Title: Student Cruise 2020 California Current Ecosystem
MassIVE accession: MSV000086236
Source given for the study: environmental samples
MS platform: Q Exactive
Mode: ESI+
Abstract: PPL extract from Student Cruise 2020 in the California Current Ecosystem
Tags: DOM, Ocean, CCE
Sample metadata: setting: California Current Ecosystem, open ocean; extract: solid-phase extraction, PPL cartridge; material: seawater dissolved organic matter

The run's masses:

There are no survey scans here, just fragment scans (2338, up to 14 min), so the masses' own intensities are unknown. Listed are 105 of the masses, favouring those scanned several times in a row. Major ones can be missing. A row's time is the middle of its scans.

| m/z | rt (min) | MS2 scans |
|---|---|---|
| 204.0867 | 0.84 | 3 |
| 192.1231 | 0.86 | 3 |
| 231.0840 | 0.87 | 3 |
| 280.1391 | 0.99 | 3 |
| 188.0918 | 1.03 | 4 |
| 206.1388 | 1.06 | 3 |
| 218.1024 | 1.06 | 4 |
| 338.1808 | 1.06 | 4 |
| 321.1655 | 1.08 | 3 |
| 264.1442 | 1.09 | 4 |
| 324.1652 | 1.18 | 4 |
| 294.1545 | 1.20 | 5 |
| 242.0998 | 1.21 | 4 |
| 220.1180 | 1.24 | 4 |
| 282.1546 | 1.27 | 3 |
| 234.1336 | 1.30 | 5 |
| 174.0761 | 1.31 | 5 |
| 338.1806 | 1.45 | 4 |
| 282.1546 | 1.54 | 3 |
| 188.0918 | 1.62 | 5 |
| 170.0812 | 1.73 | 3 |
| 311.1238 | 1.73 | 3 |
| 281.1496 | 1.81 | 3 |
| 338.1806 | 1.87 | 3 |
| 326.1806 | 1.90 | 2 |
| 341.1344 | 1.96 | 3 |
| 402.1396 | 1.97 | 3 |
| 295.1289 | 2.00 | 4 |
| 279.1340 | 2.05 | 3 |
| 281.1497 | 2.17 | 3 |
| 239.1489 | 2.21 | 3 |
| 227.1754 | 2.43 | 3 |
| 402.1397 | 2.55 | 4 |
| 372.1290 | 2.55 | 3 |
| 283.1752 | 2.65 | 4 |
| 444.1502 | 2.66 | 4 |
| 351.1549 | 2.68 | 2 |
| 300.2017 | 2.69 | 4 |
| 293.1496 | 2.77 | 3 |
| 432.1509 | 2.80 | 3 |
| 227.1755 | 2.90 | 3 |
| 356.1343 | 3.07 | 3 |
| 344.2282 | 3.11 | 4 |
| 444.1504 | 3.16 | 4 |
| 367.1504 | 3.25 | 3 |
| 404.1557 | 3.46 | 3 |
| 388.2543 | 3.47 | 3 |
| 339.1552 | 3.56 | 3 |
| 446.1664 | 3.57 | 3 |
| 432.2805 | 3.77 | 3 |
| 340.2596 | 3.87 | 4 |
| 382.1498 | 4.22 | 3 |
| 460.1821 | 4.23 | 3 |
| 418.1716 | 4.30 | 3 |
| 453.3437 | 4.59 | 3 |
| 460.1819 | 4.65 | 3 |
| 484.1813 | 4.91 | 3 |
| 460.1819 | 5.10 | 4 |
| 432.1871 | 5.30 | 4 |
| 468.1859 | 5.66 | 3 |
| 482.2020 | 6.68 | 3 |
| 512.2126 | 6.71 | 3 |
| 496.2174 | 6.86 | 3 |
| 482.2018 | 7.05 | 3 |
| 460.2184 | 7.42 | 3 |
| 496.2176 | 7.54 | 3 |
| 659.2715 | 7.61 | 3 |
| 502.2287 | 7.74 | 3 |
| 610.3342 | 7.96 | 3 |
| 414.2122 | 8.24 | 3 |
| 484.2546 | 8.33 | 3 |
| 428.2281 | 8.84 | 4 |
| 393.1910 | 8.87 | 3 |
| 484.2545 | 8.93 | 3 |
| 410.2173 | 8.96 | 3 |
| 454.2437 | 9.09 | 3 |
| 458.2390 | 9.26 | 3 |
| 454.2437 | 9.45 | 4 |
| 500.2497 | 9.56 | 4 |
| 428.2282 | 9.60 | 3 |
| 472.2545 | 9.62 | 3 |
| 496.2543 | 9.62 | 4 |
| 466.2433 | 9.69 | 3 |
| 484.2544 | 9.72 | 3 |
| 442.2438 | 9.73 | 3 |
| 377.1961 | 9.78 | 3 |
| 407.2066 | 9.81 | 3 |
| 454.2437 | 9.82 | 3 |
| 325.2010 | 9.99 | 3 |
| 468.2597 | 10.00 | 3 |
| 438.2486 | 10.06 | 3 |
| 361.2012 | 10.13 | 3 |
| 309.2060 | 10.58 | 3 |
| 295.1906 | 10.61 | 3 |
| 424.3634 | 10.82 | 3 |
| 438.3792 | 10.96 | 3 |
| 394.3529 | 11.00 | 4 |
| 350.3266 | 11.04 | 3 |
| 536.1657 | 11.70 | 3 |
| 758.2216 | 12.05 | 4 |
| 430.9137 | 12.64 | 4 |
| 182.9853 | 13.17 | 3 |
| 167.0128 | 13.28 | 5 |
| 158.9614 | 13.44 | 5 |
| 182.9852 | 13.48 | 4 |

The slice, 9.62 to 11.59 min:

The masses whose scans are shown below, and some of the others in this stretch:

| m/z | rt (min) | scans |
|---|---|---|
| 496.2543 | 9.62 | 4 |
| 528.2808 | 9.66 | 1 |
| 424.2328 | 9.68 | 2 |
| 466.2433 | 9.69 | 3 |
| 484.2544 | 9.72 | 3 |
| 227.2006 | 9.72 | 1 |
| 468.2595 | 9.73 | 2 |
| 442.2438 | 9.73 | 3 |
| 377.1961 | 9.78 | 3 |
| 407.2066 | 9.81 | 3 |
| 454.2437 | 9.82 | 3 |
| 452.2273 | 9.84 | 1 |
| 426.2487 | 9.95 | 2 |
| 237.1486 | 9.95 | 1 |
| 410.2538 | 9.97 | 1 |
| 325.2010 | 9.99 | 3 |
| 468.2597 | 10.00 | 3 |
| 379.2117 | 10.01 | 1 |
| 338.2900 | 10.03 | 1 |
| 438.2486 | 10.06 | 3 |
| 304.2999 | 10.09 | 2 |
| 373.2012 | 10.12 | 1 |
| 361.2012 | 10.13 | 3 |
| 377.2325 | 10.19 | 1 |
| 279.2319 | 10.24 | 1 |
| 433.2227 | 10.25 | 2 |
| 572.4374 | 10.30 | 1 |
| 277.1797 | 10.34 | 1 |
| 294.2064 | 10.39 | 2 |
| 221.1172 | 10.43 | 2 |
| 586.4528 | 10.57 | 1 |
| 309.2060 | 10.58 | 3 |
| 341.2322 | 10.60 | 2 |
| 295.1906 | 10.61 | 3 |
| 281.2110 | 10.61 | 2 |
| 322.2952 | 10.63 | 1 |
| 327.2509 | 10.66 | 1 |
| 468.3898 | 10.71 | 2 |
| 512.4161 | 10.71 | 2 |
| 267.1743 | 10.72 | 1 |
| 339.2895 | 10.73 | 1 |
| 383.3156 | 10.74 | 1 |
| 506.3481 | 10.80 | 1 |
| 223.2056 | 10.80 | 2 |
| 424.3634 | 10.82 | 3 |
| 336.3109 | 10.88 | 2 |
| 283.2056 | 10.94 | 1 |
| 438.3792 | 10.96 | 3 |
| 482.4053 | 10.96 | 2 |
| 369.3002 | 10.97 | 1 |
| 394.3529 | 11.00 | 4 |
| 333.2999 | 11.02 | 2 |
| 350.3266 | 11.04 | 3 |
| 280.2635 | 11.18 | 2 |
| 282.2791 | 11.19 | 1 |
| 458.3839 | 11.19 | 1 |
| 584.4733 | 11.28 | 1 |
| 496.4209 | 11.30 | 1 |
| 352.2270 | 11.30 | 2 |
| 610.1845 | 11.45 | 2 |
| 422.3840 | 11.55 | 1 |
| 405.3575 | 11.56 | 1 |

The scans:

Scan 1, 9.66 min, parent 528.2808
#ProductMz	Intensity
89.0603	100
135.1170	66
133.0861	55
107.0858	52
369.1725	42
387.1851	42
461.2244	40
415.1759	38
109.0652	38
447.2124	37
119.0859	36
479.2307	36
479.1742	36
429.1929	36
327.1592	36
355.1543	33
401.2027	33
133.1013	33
Ion formula probably C26H42NO10+. Estimated probability 0.78.
Peaks: m/z 89.0603 C4H9O2+; m/z 107.0858 C8H11+; m/z 109.0652 C7H9O+; m/z 119.0859 C9H11+; m/z 133.0861 C6H13O3+; m/z 133.1013 C10H13+; m/z 135.1170 C10H15+; m/z 415.1759 C23H27O7+; m/z 429.1929 C24H29O7+; m/z 447.2124 C20H33NO10+•; m/z 479.2307 C25H35O9+

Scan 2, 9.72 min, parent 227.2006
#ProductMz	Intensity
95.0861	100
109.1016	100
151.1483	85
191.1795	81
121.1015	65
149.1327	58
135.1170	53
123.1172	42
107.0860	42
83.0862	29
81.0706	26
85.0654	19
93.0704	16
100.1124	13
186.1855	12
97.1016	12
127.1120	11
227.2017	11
The ion is C14H27O2+. Estimated probability 1.00.
Peaks: m/z 81.0706 C6H9+; m/z 83.0862 C6H11+; m/z 85.0654 C5H9O+; m/z 93.0704 C7H9+; m/z 95.0861 C7H11+; m/z 97.1016 C7H13+; m/z 107.0860 C8H11+; m/z 109.1016 C8H13+; m/z 121.1015 C9H13+; m/z 123.1172 C9H15+; m/z 127.1120 C8H15O+; m/z 149.1327 C11H17+; m/z 151.1483 C11H19+ loss of C3H8O2; m/z 191.1795 C14H23+ loss of 2 H2O; m/z 227.2017 C14H27O2+ precursor

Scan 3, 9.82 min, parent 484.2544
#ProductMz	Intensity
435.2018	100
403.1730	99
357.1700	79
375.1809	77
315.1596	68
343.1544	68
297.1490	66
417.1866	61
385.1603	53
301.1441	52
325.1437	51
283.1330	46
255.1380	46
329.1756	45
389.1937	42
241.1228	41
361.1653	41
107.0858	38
Ion C24H38NO9+, likely [M+NH4]+ of C24H34O9; structure open. Estimated probability 0.97.
Peaks: m/z 107.0858 C8H11+; m/z 241.1228 C16H17O2+; m/z 255.1380 C17H19O2+; m/z 357.1700 C21H25O5+; m/z 375.1809 C21H27O6+; m/z 435.2018 C23H31O8+

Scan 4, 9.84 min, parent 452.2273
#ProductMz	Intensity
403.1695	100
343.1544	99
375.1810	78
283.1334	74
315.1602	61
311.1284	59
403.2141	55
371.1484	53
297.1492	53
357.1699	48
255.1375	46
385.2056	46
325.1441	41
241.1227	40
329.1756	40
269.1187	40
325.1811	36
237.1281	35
Ion C23H34NO8+, likely [M+NH4]+ of C23H30O8; structure open. Estimated probability 0.97.
Peaks: m/z 237.1281 C17H17O+; m/z 241.1227 C16H17O2+; m/z 315.1602 C19H23O4+; m/z 325.1441 C20H21O4+; m/z 325.1811 C21H25O3+; m/z 329.1756 C20H25O4+; m/z 343.1544 C20H23O5+; m/z 357.1699 C21H25O5+; m/z 375.1810 C21H27O6+ loss of C2H7NO2

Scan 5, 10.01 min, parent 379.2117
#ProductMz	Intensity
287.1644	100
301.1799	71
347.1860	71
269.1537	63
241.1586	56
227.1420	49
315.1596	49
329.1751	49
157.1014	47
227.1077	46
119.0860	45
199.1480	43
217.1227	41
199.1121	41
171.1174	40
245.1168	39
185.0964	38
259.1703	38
Ion C21H31O6+, likely [M+H]+ of C21H30O6; structure open. Estimated probability 0.86.
Peaks: m/z 119.0860 C9H11+; m/z 157.1014 C12H13+; m/z 171.1174 C13H15+; m/z 185.0964 C13H13O+; m/z 199.1121 C14H15O+; m/z 199.1480 C15H19+; m/z 217.1227 C14H17O2+; m/z 259.1703 C17H23O2+; m/z 269.1537 C18H21O2+; m/z 287.1644 C18H23O3+ loss of C3H8O3; m/z 315.1596 C19H23O4+; m/z 329.1751 C20H25O4+; m/z 347.1860 C20H27O5+ loss of CH4O

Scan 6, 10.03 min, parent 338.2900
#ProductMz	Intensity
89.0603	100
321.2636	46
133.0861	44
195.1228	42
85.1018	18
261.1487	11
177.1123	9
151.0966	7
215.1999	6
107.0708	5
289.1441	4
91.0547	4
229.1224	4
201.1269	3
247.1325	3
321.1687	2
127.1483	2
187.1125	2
Ion C17H40NO5+, likely [M+NH4]+ of C17H36O5; structure open. Estimated probability 0.98. Likely class: Organooxygen compounds.
Ranked candidates for C17H36O5 [M+NH4]+: 0.34 2-[2-[2-(2-nonoxyethoxy)ethoxy]ethoxy]ethanol, CCCCCCCCCOCCOCCOCCOCCO; 0.06 2-[2-[2-[2-(7-methyloctoxy)ethoxy]ethoxy]ethoxy]ethanol, CC(C)CCCCCCOCCOCCOCCOCCO; 0.60 other
Peaks: m/z 85.1018 C6H13+; m/z 91.0547 C7H7+; m/z 107.0708 C4H11O3+; m/z 151.0966 C6H15O4+; m/z 195.1228 C8H19O5+

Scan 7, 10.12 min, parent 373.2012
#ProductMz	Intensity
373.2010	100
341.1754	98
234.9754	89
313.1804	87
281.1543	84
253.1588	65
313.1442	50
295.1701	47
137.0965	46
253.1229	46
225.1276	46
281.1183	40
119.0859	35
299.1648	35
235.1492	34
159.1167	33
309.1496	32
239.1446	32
The ion is C22H29O5+. Estimated probability 1.00.
Peaks: m/z 119.0859 C9H11+; m/z 137.0965 C9H13O+; m/z 159.1167 C12H15+; m/z 225.1276 C16H17O+; m/z 235.1492 C18H19+; m/z 239.1446 C17H19O+; m/z 253.1229 C17H17O2+; m/z 253.1588 C18H21O+; m/z 281.1543 C19H21O2+ loss of C3H8O3; m/z 295.1701 C20H23O2+ loss of C2H6O3; m/z 299.1648 C19H23O3+ loss of C3H6O2; m/z 309.1496 C20H21O3+; m/z 313.1442 C19H21O4+ loss of C3H8O; m/z 313.1804 C20H25O3+ loss of C2H4O2; m/z 341.1754 C21H25O4+ loss of CH4O; m/z 373.2010 C22H29O5+ precursor

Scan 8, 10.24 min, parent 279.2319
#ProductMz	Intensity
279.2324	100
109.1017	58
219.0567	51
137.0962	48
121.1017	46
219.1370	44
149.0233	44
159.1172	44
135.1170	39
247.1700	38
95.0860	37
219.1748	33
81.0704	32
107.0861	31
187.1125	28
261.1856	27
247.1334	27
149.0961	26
The ion is C18H31O2+. Estimated probability 1.00.
Peaks: m/z 81.0704 C6H9+; m/z 95.0860 C7H11+; m/z 107.0861 C8H11+; m/z 109.1017 C8H13+; m/z 121.1017 C9H13+; m/z 135.1170 C10H15+; m/z 137.0962 C9H13O+; m/z 149.0961 C10H13O+; m/z 219.1748 C15H23O+ loss of C3H8O; m/z 279.2324 C18H31O2+ precursor

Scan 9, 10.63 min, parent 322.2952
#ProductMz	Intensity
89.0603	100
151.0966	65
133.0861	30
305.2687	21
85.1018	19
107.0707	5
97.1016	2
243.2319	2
Tentatively 2-[2-(2-undecoxyethoxy)ethoxy]ethanol, CCCCCCCCCCCOCCOCCOCCO or a related isomer (C17H36O4, [M+NH4]+). Estimated probability 0.69.
Peaks: m/z 85.1018 C6H13+; m/z 107.0707 C4H11O3+; m/z 151.0966 C6H15O4+

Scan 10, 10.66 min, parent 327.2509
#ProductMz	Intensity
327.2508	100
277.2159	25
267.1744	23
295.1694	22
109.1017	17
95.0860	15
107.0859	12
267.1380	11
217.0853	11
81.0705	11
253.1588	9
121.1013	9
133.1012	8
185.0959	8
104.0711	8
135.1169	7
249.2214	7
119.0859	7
Elutes with scan 9, and the two masses fit one molecule, C17H36O4, as [M+NH4]+ there and [M+Na]+ here. So this ion is probably C17H36NaO4+.
Peaks: m/z 81.0705 C6H9+; m/z 95.0860 C7H11+; m/z 107.0859 C8H11+; m/z 109.1017 C8H13+; m/z 119.0859 C9H11+; m/z 121.1013 C9H13+; m/z 133.1012 C10H13+; m/z 135.1169 C10H15+; m/z 249.2214 C17H29O+; m/z 327.2508 C17H36NaO4+ precursor

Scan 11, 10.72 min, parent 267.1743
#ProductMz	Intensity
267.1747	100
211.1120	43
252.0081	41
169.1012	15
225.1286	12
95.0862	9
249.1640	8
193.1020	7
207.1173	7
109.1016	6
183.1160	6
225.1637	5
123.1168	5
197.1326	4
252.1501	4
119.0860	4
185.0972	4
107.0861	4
The ion is C19H23O+. Estimated probability 1.00.
Peaks: m/z 95.0862 C7H11+; m/z 107.0861 C8H11+; m/z 109.1016 C8H13+; m/z 119.0860 C9H11+; m/z 123.1168 C9H15+; m/z 169.1012 C13H13+ loss of C6H10O; m/z 185.0972 C13H13O+ loss of C6H10; m/z 193.1020 C15H13+ loss of C4H10O; m/z 197.1326 C15H17+ loss of C4H6O; m/z 207.1173 C16H15+ loss of C3H8O; m/z 211.1120 C15H15O+ loss of C4H8; m/z 225.1286 C16H17O+ loss of C3H6; m/z 225.1637 C17H21+ loss of C2H2O; m/z 249.1640 C19H21+ loss of H2O; m/z 267.1747 C19H23O+ precursor

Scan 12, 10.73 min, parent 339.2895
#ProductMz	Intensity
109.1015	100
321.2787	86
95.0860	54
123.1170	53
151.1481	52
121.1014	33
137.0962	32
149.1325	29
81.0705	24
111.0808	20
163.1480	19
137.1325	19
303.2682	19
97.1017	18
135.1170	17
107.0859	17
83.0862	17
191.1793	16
The ion is C21H39O3+. Estimated probability 0.99.
Peaks: m/z 81.0705 C6H9+; m/z 83.0862 C6H11+; m/z 95.0860 C7H11+; m/z 97.1017 C7H13+; m/z 107.0859 C8H11+; m/z 109.1015 C8H13+; m/z 111.0808 C7H11O+; m/z 121.1014 C9H13+; m/z 123.1170 C9H15+; m/z 135.1170 C10H15+; m/z 137.0962 C9H13O+; m/z 137.1325 C10H17+; m/z 149.1325 C11H17+; m/z 151.1481 C11H19+; m/z 163.1480 C12H19+; m/z 191.1793 C14H23+

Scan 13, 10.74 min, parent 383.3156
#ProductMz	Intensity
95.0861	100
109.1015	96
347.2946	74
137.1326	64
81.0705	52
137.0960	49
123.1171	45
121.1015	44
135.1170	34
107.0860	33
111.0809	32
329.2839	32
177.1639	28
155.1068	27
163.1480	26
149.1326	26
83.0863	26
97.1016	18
The ion is C23H43O4+. Estimated probability 0.98.
Peaks: m/z 81.0705 C6H9+; m/z 83.0863 C6H11+; m/z 95.0861 C7H11+; m/z 97.1016 C7H13+; m/z 107.0860 C8H11+; m/z 109.1015 C8H13+; m/z 111.0809 C7H11O+; m/z 121.1015 C9H13+; m/z 123.1171 C9H15+; m/z 135.1170 C10H15+; m/z 137.0960 C9H13O+; m/z 137.1326 C10H17+; m/z 149.1326 C11H17+; m/z 155.1068 C9H15O2+; m/z 163.1480 C12H19+; m/z 177.1639 C13H21+

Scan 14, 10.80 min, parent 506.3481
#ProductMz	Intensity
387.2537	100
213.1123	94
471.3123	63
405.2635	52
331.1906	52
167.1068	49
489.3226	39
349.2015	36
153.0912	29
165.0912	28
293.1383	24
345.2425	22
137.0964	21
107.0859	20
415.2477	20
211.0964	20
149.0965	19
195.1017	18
The ion is C29H48NO6+. Estimated probability 1.00.
Peaks: m/z 107.0859 C8H11+; m/z 137.0964 C9H13O+; m/z 149.0965 C10H13O+; m/z 153.0912 C9H13O2+; m/z 165.0912 C10H13O2+; m/z 167.1068 C10H15O2+; m/z 195.1017 C11H15O3+; m/z 211.0964 C11H15O4+; m/z 213.1123 C11H17O4+; m/z 331.1906 C20H27O4+; m/z 349.2015 C20H29O5+; m/z 387.2537 C24H35O4+; m/z 471.3123 C29H43O5+ loss of H2O + NH3; m/z 489.3226 C29H45O6+ loss of NH3

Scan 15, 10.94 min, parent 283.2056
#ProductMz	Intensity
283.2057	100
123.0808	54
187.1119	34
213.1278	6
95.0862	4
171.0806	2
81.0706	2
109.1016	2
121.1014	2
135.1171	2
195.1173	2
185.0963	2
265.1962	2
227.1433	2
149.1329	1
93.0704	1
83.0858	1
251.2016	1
The ion is C20H27O+. Estimated probability 1.00.
Peaks: m/z 81.0706 C6H9+; m/z 95.0862 C7H11+; m/z 109.1016 C8H13+; m/z 123.0808 C8H11O+; m/z 171.0806 C12H11O+; m/z 187.1119 C13H15O+ loss of C7H12; m/z 213.1278 C15H17O+ loss of C5H10; m/z 283.2057 C20H27O+ precursor

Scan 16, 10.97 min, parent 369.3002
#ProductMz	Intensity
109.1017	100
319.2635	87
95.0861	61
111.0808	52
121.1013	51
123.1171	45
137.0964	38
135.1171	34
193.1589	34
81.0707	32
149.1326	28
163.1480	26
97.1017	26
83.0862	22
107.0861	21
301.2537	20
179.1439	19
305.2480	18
Ion C22H41O4+, likely [M+H]+ of C22H40O4; structure open. Estimated probability 0.84.
Peaks: m/z 81.0707 C6H9+; m/z 83.0862 C6H11+; m/z 95.0861 C7H11+; m/z 97.1017 C7H13+; m/z 107.0861 C8H11+; m/z 109.1017 C8H13+; m/z 111.0808 C7H11O+; m/z 121.1013 C9H13+; m/z 123.1171 C9H15+; m/z 135.1171 C10H15+; m/z 137.0964 C9H13O+; m/z 149.1326 C11H17+; m/z 163.1480 C12H19+; m/z 179.1439 C12H19O+; m/z 193.1589 C13H21O+; m/z 301.2537 C21H33O+; m/z 305.2480 C20H33O2+; m/z 319.2635 C21H35O2+

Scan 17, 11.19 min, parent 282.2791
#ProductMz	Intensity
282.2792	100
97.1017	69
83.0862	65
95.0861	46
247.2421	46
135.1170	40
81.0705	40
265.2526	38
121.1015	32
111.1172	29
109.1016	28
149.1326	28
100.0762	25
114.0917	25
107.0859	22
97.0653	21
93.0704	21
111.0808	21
The ion is C18H36NO+. Estimated probability 1.00.
Peaks: m/z 81.0705 C6H9+; m/z 83.0862 C6H11+; m/z 93.0704 C7H9+; m/z 95.0861 C7H11+; m/z 97.0653 C6H9O+; m/z 97.1017 C7H13+; m/z 100.0762 C5H10NO+; m/z 107.0859 C8H11+; m/z 109.1016 C8H13+; m/z 111.0808 C7H11O+; m/z 111.1172 C8H15+; m/z 114.0917 C6H12NO+; m/z 121.1015 C9H13+; m/z 135.1170 C10H15+; m/z 149.1326 C11H17+; m/z 247.2421 C18H31+ loss of H2O + NH3; m/z 282.2792 C18H36NO+ precursor

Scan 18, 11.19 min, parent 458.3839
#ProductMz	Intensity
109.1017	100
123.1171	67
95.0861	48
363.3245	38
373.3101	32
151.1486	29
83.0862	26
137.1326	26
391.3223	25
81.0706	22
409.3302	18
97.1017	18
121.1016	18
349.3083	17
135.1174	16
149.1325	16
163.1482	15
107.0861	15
Ion C26H52NO5+, likely [M+NH4]+ of C26H48O5; structure open. Estimated probability 0.95.
Peaks: m/z 81.0706 C6H9+; m/z 83.0862 C6H11+; m/z 95.0861 C7H11+; m/z 97.1017 C7H13+; m/z 107.0861 C8H11+; m/z 109.1017 C8H13+; m/z 121.1016 C9H13+; m/z 123.1171 C9H15+; m/z 135.1174 C10H15+; m/z 137.1326 C10H17+; m/z 149.1325 C11H17+; m/z 151.1486 C11H19+; m/z 163.1482 C12H19+; m/z 391.3223 C25H43O3+

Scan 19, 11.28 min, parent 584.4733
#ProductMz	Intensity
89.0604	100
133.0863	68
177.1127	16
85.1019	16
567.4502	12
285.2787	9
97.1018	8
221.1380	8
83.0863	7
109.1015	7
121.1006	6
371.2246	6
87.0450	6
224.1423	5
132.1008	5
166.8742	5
The ion is C30H66NO9+. Estimated probability 1.00.
Peaks: m/z 83.0863 C6H11+; m/z 85.1019 C6H13+; m/z 87.0450 C4H7O2+; m/z 89.0604 C4H9O2+; m/z 97.1018 C7H13+; m/z 109.1015 C8H13+; m/z 133.0863 C6H13O3+; m/z 177.1127 C8H17O4+; m/z 567.4502 C30H63O9+ loss of NH3

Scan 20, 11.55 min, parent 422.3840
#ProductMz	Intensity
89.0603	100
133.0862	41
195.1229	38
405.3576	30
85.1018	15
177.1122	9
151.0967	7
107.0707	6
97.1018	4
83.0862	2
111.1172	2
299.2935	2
Tentatively 2-[2-[2-(2-pentadecoxyethoxy)ethoxy]ethoxy]ethanol, CCCCCCCCCCCCCCCOCCOCCOCCOCCO or a related isomer (C23H48O5, [M+NH4]+). Estimated probability 0.52.
Peaks: m/z 85.1018 C6H13+; m/z 97.1018 C7H13+; m/z 107.0707 C4H11O3+; m/z 151.0967 C6H15O4+; m/z 195.1229 C8H19O5+

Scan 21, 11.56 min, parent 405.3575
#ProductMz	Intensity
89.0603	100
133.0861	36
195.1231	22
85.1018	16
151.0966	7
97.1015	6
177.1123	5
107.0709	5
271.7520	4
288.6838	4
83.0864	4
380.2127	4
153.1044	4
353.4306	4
Elutes with scan 20, and together they fit one molecule, C23H48O5, as [M+NH4]+ there and [M+H]+ here. So this ion is probably C23H49O5+.
Peaks: m/z 83.0864 C6H11+; m/z 85.1018 C6H13+; m/z 97.1015 C7H13+; m/z 107.0709 C4H11O3+; m/z 151.0966 C6H15O4+; m/z 195.1231 C8H19O5+

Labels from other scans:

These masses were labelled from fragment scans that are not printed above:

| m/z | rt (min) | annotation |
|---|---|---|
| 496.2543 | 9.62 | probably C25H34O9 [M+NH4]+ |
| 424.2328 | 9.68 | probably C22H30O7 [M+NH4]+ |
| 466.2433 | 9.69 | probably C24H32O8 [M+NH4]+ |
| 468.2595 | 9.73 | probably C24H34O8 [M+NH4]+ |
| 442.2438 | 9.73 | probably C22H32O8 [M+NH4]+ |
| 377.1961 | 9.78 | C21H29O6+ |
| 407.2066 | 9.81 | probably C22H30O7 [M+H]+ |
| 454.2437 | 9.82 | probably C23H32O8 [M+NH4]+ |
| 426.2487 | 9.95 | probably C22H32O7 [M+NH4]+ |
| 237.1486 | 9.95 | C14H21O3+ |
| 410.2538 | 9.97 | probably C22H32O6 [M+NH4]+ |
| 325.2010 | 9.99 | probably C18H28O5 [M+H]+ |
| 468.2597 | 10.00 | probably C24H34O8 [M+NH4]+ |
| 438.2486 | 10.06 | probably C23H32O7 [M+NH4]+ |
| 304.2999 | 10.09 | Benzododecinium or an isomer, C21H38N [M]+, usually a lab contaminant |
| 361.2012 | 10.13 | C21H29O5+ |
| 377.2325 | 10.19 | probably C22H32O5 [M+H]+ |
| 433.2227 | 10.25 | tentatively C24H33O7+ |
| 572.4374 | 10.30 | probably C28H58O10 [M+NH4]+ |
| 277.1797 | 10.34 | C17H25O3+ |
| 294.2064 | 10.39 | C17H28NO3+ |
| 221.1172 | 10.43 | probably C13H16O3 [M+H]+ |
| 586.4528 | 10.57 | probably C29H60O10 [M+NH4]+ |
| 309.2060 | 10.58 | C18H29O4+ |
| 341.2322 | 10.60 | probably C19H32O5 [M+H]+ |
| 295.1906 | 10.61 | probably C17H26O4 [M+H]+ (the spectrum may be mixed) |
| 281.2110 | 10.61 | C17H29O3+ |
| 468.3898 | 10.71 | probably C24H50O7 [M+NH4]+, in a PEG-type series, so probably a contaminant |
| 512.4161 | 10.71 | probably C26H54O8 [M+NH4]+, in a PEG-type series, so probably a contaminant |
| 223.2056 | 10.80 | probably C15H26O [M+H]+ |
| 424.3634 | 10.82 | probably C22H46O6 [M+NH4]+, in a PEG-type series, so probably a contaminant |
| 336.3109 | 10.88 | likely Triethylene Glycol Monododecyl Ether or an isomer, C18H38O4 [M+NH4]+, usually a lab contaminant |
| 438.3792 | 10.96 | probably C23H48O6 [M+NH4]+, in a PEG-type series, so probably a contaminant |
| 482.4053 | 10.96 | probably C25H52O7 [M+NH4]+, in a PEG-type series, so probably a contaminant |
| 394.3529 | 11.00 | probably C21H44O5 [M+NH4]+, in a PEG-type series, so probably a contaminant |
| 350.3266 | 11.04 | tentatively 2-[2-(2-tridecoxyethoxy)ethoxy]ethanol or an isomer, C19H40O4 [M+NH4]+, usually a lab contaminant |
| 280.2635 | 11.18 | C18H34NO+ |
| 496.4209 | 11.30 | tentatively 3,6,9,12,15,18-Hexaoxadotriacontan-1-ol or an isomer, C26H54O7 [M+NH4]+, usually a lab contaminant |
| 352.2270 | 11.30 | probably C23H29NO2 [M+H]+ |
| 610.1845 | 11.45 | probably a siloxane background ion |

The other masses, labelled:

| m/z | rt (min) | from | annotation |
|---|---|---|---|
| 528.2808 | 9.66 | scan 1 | tentatively C26H42NO10+ |
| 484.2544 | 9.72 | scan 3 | probably C24H34O9 [M+NH4]+ |
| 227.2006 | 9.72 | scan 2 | C14H27O2+ |
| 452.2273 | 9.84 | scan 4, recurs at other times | probably C23H30O8 [M+NH4]+ (perhaps background, or a peak's tail) |
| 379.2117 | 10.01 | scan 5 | probably C21H30O6 [M+H]+ |
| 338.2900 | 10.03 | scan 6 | probably C17H36O5 [M+NH4]+ |
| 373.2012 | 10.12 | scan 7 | C22H29O5+ |
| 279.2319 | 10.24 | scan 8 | C18H31O2+ |
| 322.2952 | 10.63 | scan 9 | tentatively 2-[2-(2-undecoxyethoxy)ethoxy]ethanol or an isomer, C17H36O4 [M+NH4]+, usually a lab contaminant |
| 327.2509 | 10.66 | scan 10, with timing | probably [M+Na]+ of the molecule that gives 322.2952 (tentatively 2-[2-(2-undecoxyethoxy)ethoxy]ethanol or an isomer), usually a lab contaminant |
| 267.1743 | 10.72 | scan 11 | C19H23O+ |
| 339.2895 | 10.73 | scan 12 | C21H39O3+ |
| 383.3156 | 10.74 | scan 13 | C23H43O4+ |
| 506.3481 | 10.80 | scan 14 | C29H48NO6+ |
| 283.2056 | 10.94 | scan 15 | C20H27O+ |
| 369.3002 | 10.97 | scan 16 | probably C22H40O4 [M+H]+ |
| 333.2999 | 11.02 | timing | probably [M+H]+ of the molecule that gives 350.3266 (tentatively 2-[2-(2-tridecoxyethoxy)ethoxy]ethanol or an isomer), usually a lab contaminant |
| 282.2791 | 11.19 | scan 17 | C18H36NO+ |
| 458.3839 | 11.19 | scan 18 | probably C26H48O5 [M+NH4]+ |
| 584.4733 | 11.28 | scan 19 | C30H66NO9+, in a PEG-type series, so probably a contaminant |
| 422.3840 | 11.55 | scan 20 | tentatively 2-[2-[2-(2-pentadecoxyethoxy)ethoxy]ethoxy]ethanol or an isomer, C23H48O5 [M+NH4]+, usually a lab contaminant |
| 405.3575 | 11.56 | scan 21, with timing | probably [M+H]+ of the molecule that gives 422.3840 (C23H48O5), usually a lab contaminant |

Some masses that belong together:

- At 10.63 min, 2 masses probably come from one molecule, tentatively 2-[2-(2-undecoxyethoxy)ethoxy]ethanol or an isomer (C17H36O4), usually a lab contaminant: 322.2952 [M+NH4]+ and 327.2509 [M+Na]+.
- At 11.04 min, 2 masses probably come from one molecule, tentatively 2-[2-(2-tridecoxyethoxy)ethoxy]ethanol or an isomer (C19H40O4), usually a lab contaminant: 350.3266 [M+NH4]+ and 333.2999 [M+H]+.
- At 11.55 min, 2 masses probably come from one molecule, tentatively 2-[2-[2-(2-pentadecoxyethoxy)ethoxy]ethoxy]ethanol or an isomer (C23H48O5), usually a lab contaminant: 422.3840 [M+NH4]+ and 405.3575 [M+H]+.